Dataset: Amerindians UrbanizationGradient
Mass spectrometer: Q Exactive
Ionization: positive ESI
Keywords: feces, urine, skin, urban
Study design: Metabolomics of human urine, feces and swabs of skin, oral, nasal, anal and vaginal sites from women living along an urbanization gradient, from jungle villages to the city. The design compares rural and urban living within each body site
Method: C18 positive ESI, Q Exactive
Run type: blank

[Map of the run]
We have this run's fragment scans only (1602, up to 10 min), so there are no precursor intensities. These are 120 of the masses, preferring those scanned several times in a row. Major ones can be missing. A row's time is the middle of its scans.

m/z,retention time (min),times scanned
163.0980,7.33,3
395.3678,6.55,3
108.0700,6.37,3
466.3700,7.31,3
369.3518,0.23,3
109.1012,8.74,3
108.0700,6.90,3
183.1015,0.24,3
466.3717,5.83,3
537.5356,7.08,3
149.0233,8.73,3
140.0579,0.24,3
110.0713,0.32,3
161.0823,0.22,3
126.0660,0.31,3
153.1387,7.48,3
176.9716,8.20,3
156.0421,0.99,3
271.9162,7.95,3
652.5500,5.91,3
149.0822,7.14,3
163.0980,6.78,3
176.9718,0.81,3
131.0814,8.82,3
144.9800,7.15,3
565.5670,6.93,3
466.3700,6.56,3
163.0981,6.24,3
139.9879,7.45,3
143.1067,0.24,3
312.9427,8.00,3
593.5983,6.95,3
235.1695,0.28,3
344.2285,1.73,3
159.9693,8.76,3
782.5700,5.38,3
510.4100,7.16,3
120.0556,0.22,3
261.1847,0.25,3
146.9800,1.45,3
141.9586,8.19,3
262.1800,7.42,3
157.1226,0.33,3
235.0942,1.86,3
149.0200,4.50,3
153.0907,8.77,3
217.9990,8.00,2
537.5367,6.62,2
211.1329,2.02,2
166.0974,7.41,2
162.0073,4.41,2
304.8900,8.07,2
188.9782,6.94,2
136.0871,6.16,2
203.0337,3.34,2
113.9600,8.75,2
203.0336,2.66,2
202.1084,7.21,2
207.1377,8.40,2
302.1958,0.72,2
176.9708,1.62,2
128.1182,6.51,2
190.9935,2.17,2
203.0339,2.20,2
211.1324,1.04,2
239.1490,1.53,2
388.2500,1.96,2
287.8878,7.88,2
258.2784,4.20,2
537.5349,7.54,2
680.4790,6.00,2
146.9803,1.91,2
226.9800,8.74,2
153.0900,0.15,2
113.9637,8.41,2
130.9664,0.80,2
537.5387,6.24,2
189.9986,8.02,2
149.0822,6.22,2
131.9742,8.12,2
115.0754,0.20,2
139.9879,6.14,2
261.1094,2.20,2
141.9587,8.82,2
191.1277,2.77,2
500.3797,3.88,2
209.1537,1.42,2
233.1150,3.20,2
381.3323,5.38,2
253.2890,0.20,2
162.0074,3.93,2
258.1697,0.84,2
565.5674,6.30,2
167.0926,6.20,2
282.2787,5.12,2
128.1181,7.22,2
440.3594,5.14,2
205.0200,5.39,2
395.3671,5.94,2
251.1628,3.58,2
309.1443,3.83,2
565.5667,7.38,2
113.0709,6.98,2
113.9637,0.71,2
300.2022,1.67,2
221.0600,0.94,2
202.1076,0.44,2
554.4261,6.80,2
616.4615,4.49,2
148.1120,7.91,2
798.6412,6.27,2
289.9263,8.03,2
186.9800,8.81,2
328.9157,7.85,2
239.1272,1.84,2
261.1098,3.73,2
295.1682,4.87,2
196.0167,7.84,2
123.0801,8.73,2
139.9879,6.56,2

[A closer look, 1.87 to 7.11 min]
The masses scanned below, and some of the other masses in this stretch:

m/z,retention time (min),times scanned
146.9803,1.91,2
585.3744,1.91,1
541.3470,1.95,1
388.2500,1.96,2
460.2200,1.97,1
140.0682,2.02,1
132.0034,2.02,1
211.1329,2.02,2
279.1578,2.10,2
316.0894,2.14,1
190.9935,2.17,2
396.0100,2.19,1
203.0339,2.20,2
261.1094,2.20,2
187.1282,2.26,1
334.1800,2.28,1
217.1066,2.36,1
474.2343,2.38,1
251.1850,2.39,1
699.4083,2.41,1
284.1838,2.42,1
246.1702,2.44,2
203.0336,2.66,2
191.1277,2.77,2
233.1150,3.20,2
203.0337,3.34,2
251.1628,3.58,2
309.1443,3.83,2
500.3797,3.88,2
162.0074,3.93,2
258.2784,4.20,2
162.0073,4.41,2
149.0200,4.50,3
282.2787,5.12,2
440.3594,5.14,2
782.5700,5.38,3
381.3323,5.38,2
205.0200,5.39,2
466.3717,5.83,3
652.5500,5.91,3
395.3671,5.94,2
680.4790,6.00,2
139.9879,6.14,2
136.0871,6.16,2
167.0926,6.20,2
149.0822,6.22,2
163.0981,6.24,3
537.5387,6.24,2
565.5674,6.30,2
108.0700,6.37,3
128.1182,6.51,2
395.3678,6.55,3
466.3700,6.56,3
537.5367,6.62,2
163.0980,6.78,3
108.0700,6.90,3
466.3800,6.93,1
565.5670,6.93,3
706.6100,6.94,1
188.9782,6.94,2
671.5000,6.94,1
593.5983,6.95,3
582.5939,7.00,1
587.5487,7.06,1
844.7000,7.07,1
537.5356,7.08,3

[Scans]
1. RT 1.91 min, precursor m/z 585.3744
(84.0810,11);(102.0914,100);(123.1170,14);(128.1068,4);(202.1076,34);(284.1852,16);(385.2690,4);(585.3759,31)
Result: Best ion formula, uncertain: C30H53N2O9+. Confidence 0.69.
Fragment ions:
  84.0810 C5H10N+
  102.0914 C5H12NO+
  123.1170 C9H15+
  202.1076 C9H16NO4+
  284.1852 C15H26NO4+
  385.2690 C20H37N2O5+
  585.3759 C30H53N2O9+ precursor
Chance of each structure for C30H52N2O9 [M+H]+:
  CC1(C)CC(OC(=O)CCC(=O)OC2CC(C)(C)N(CCOC(=O)CCC(=O)O)C(C)(C)C2)CC(C)(C)N1CCO (in silico): 0.10
  other: 0.90

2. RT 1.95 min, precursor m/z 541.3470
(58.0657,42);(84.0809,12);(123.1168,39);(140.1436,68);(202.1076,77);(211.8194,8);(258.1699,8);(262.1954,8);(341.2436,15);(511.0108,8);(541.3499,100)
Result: C28H49N2O8+; most likely C28H48N2O8 as [M+H]+. No structure assigned. Confidence 0.89.
Fragment ions:
  58.0657 C3H8N+
  84.0809 C5H10N+
  123.1168 C9H15+
  140.1436 C9H18N+
  202.1076 C9H16NO4+
  258.1699 C13H24NO4+
  341.2436 C18H33N2O4+
  541.3499 C28H49N2O8+ precursor
Chance of each structure for C28H48N2O8 [M+H]+:
  CC1(C)CC(OC(=O)CCC(=O)OCCOC(=O)CCC(=O)OC2CC(C)(C)NC(C)(C)C2)CC(C)(C)N1 (in silico): 0.16
  other: 0.84

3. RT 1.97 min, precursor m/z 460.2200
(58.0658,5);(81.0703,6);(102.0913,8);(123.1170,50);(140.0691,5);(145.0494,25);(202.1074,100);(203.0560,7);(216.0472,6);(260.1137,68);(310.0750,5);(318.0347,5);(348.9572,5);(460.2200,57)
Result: Best ion formula, uncertain: C21H34NO10+. Confidence 0.58.
Fragment ions:
  58.0658 C3H8N+
  81.0703 C6H9+
  102.0913 C5H12NO+
  123.1170 C9H15+
  145.0494 C6H9O4+
  202.1074 C9H16NO4+
  203.0560 C8H11O6+
  260.1137 C11H18NO6+
  460.2200 C21H34NO10+ precursor
Chance of each structure for C21H33NO10 [M+H]+:
  CC1(C)CC(OC(=O)CCC(=O)O)CC(C)(C)N1CCOC(=O)CCC(=O)OCC(=O)O (in silico): 0.11
  other: 0.89

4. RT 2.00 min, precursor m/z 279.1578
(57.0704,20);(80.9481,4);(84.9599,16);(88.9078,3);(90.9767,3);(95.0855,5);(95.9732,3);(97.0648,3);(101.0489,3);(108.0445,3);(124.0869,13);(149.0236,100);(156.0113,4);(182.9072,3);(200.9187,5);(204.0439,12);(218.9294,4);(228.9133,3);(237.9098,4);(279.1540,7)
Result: Tentatively Dibutyl phthalate, CCCCOC(=O)c1ccccc1C(=O)OCCCC or a related isomer (C16H22O4, [M+H]+). Confidence 0.59. Likely class: Benzene and substituted derivatives. This scan alone may not settle the call.
Fragment ions:
  57.0704 C4H9+
  95.0855 C7H11+
  149.0236 C8H5O3+

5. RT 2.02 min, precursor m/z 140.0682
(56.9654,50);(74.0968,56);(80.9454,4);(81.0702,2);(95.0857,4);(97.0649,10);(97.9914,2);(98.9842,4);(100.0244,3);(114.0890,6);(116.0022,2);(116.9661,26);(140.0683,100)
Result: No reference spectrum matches. No formula scored well.

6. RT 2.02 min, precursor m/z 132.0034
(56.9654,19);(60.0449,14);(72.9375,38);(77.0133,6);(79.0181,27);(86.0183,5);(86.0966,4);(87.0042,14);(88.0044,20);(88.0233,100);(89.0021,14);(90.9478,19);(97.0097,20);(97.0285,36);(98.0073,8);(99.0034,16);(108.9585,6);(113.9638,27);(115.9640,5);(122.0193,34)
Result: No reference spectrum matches. No formula scored well.

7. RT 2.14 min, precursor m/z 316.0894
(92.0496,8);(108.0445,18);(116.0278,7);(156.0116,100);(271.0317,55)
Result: Best ion formula, uncertain: C13H15N3NaO5+. This ion alone may not settle the call. Much of the strong signal is not assigned to this ion.

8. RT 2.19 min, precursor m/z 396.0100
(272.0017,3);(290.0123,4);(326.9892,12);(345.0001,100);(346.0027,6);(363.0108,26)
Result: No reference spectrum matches. Ranked ion formulas (unconfirmed): C15H8F2N3O6S+ 0.09.

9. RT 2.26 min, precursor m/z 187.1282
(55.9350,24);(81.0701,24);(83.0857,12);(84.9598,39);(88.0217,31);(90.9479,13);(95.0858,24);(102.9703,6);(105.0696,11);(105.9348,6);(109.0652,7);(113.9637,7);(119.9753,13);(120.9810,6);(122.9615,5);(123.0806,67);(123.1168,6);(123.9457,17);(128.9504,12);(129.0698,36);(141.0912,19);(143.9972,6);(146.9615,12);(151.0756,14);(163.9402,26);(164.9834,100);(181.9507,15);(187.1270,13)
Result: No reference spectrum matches. No formula scored well. Low-mass fragments fit 123.1168 C9H15+, 95.0858 C7H11+, 83.0857 C6H11+, 81.0701 C6H9+.

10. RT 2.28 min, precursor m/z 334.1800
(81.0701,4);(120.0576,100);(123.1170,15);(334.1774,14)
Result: C16H29ClNO4+; most likely C16H28ClNO4 as [M+H]+. No structure assigned. Confidence 0.76.
Fragment ions:
  120.0576 C5H11ClN+
  123.1170 C9H15+
  334.1774 C16H29ClNO4+ precursor
Chance of each structure for C16H28ClNO4 [M+H]+:
  CC1(C)CC(OC(=O)CCCC(=O)O)CC(C)(C)N1CCCl (in silico): 0.14
  other: 0.86

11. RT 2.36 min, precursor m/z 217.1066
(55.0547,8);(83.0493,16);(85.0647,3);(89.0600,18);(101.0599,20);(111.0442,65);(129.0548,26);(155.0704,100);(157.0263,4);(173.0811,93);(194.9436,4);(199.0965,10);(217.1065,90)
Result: Tentatively Lactone G (AA-DEG), O=C1CCCCC(=O)OCCOCCO1 (C10H16O5, [M+H]+). Confidence 0.62.
Fragment ions:
  55.0547 C4H7+
  83.0493 C5H7O+
  89.0600 C4H9O2+
  101.0599 C5H9O2+
  111.0442 C6H7O2+
  129.0548 C6H9O3+
  155.0704 C8H11O3+
  173.0811 C8H13O4+
  199.0965 C10H15O4+
  217.1065 C10H17O5+ precursor
Chance of each structure for C10H16O5 [M+H]+:
  Lactone G (AA-DEG), O=C1CCCCC(=O)OCCOCCO1: 0.62
  other: 0.38

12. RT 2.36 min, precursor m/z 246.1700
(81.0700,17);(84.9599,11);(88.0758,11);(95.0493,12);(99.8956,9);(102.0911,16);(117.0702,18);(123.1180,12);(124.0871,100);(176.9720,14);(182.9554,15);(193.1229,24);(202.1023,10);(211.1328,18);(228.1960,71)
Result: Best ion formula, uncertain: C12H24NO4+.

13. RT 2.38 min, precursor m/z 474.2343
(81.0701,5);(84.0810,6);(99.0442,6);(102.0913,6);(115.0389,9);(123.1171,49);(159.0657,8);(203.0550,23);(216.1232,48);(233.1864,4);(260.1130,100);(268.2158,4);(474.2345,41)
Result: Best ion formula, uncertain: C22H36NO10+. Confidence 0.70.
Fragment ions:
  81.0701 C6H9+
  84.0810 C5H10N+
  99.0442 C5H7O2+
  102.0913 C5H12NO+
  115.0389 C5H7O3+
  123.1171 C9H15+
  159.0657 C7H11O4+
  203.0550 C8H11O6+
  216.1232 C10H18NO4+
  260.1130 C11H18NO6+
  474.2345 C22H36NO10+ precursor

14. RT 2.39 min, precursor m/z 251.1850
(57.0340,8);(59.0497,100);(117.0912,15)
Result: Tentatively Tetrapropylene glycol, CC(O)COC(C)COC(C)COC(C)CO (C12H26O5, [M+H]+). Confidence 0.53. Likely class: Organooxygen compounds.
Fragment ions:
  57.0340 C3H5O+
  59.0497 C3H7O+
  117.0912 C6H13O2+
Chance of each structure for C12H26O5 [M+H]+:
  Tetrapropylene glycol, CC(O)COC(C)COC(C)COC(C)CO: 0.53
  CC(O)COCC(C)OC(C)COCC(C)O: 0.07
  1-[2-[2-(2-hydroxypropoxy)propoxy]propoxy]propan-2-ol, CC(O)COCC(C)OCC(C)OCC(C)O: 0.06
  3-[3-[3-(3-hydroxypropoxy)propoxy]propoxy]propan-1-ol, OCCCOCCCOCCCOCCCO: 0.04
  other: 0.30

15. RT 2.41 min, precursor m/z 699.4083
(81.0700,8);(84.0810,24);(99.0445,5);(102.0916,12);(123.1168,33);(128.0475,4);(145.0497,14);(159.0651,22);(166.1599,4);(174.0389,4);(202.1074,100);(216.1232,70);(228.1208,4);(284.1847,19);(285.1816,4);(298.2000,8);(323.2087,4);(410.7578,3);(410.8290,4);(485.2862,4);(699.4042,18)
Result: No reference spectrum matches. No formula scored well. Low-mass fragments fit 123.1168 C9H15+, 84.0810 C5H10N+, 81.0700 C6H9+. Often a marker: 84.0810 (lysine or pipecolate immonium); isomers are possible.

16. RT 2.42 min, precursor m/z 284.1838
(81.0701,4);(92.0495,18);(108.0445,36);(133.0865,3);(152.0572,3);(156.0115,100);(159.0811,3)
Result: Best ion formula, uncertain: C15H26NO4+. This scan alone may not settle the call. Much of the strong signal is not assigned to this ion.

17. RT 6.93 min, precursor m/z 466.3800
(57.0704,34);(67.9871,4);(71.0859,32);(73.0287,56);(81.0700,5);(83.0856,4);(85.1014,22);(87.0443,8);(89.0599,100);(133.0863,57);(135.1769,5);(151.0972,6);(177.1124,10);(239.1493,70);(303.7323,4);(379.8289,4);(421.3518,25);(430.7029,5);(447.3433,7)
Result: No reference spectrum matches. No formula scored well. Low-mass fragments fit 89.0599 C4H9O2+, 87.0443 C4H7O2+, 85.1014 C6H13+, 73.0287 C3H5O2+, 71.0859 C5H11+, 57.0704 C4H9+. Often a marker: 89.0599 (polyethylene glycol unit); isomers are possible.

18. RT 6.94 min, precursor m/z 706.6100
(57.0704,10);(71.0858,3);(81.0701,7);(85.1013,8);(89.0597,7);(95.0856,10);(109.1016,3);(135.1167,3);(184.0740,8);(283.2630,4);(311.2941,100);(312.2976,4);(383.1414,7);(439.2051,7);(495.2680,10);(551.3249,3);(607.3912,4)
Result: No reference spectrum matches. Ranked ion formulas (unconfirmed): C40H85NO6P+ 0.21. Low-mass fragments fit 95.0856 C7H11+, 89.0597 C4H9O2+, 85.1013 C6H13+, 81.0701 C6H9+, 57.0704 C4H9+.

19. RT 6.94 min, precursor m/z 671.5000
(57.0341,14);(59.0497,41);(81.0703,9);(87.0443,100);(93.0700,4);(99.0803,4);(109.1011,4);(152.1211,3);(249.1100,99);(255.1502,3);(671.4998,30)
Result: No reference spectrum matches. Ranked ion formulas (unconfirmed): C40H67N2O6+ 0.12. Low-mass fragments fit 87.0443 C4H7O2+, 81.0703 C6H9+, 59.0497 C3H7O+, 57.0341 C3H5O+.

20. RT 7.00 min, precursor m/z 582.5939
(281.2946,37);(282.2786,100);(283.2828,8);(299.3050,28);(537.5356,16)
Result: Best ion formula, uncertain: C36H76N3O2+. Confidence 0.58.
Fragment ions:
  281.2946 C18H37N2+
  282.2786 C18H36NO+
  299.3050 C18H39N2O+
  537.5356 C34H69N2O2+
Chance of each structure for C36H72N2O2 [M+NH4]+:
  N-[2-(hexadecanoylamino)ethyl]octadecanamide, CCCCCCCCCCCCCCCCCC(=O)NCCNC(=O)CCCCCCCCCCCCCCC: 0.16
  other: 0.84

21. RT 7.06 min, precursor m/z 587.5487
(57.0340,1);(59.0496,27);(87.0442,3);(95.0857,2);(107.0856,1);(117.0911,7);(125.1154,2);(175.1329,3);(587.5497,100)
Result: Tentatively N-[2-(hexadecanoylamino)ethyl]octadecanamide, CCCCCCCCCCCCCCCCCC(=O)NCCNC(=O)CCCCCCCCCCCCCCC or a related isomer (C36H72N2O2, [M+Na]+). This ion alone may not settle the call. Confidence 0.54.
Fragment ions:
  57.0340 C3H5O+
  59.0496 C3H7O+
  87.0442 C4H7O2+
  95.0857 C7H11+
  107.0856 C8H11+
  117.0911 C6H13O2+
  587.5497 C36H72N2NaO2+ precursor

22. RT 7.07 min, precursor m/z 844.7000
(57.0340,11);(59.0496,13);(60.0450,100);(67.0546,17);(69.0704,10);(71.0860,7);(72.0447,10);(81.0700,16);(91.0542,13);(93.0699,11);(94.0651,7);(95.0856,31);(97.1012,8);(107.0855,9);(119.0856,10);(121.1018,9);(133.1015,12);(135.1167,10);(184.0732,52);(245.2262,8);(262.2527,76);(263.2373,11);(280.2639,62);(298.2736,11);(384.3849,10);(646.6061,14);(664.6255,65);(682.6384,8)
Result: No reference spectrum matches. No formula scored well. Low-mass fragments fit 135.1167 C10H15+, 133.1015 C10H13+, 121.1018 C9H13+, 119.0856 C9H11+, 107.0855 C8H11+, 97.1012 C7H13+, 95.0856 C7H11+, 94.0651 C6H8N+, 93.0699 C7H9+, 91.0542 C7H7+, 81.0700 C6H9+, 72.0447 C3H6NO+, 71.0860 C5H11+, 69.0704 C5H9+, 67.0546 C5H7+, 60.0450 C2H6NO+, 59.0496 C3H7O+, 57.0340 C3H5O+.

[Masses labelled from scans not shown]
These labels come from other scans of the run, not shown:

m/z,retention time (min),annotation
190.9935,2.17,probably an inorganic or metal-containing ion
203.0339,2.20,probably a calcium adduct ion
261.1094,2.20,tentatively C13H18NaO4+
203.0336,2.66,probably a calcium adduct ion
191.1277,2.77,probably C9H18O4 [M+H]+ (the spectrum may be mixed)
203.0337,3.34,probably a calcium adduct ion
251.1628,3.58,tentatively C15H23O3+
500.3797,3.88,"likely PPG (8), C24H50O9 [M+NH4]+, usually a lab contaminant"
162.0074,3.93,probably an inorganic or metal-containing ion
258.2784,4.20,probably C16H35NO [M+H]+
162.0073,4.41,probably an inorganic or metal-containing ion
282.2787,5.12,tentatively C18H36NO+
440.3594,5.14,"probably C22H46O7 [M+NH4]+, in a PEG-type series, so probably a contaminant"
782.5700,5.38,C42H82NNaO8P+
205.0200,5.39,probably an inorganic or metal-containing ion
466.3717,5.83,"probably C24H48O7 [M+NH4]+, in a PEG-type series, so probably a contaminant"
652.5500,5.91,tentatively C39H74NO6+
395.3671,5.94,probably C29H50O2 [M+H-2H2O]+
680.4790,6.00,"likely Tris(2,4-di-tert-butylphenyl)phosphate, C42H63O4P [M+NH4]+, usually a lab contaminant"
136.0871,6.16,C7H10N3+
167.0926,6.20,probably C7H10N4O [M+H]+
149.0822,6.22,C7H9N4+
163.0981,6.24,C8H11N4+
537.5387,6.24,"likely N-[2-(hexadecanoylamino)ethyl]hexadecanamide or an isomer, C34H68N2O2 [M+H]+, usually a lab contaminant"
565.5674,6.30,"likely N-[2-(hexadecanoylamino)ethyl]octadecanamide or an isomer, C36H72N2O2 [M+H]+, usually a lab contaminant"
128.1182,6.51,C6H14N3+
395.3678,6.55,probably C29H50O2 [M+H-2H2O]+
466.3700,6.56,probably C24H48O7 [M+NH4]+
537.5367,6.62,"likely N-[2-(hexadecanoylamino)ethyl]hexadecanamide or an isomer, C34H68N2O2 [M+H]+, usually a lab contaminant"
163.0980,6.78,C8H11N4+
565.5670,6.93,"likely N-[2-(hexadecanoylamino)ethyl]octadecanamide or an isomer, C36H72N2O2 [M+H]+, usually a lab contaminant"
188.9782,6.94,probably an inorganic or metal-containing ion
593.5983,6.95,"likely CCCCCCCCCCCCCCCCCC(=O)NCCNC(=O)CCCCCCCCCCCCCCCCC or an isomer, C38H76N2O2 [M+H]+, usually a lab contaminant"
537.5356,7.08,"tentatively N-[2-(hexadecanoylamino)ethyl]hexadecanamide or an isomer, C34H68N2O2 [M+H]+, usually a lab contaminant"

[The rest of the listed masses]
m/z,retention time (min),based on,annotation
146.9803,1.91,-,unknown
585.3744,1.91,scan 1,tentatively C30H53N2O9+
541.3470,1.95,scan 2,probably C28H48N2O8 [M+H]+
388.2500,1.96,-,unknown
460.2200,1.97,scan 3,tentatively C21H34NO10+
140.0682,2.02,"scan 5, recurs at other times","unknown (perhaps background, or a peak's tail)"
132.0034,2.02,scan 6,unknown
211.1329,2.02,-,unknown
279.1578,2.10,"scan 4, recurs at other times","tentatively Dibutyl phthalate or an isomer, C16H22O4 [M+H]+, usually a lab contaminant (perhaps background, or a peak's tail)"
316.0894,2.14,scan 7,tentatively C13H15N3NaO5+ (the spectrum may be mixed)
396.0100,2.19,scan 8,unknown
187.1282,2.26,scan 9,unknown
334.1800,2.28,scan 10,probably C16H28ClNO4 [M+H]+
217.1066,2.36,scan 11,"tentatively Lactone G (AA-DEG), C10H16O5 [M+H]+, usually a lab contaminant"
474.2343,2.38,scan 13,tentatively C22H36NO10+
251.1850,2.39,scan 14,"tentatively Tetrapropylene glycol, C12H26O5 [M+H]+, usually a lab contaminant"
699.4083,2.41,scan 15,unknown
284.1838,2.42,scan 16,tentatively C15H26NO4+ (the spectrum may be mixed)
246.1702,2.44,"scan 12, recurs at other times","tentatively C12H24NO4+ (perhaps background, or a peak's tail)"
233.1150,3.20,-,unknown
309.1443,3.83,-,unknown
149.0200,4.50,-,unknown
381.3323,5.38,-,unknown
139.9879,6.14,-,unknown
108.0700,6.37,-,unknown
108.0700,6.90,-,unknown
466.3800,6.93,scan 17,unknown
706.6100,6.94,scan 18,unknown
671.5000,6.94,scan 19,unknown
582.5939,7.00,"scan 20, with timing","probably [M+NH4]+ of the molecule that gives 587.5487 (tentatively N-[2-(hexadecanoylamino)ethyl]octadecanamide or an isomer), usually a lab contaminant"
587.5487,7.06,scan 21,"tentatively N-[2-(hexadecanoylamino)ethyl]octadecanamide or an isomer, C36H72N2O2 [M+Na]+, usually a lab contaminant"
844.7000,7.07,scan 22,unknown

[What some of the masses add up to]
- At 7.06 min, 2 masses probably come from one molecule, tentatively N-[2-(hexadecanoylamino)ethyl]octadecanamide or an isomer (C36H72N2O2), usually a lab contaminant: 587.5487 [M+Na]+ and 582.5939 [M+NH4]+.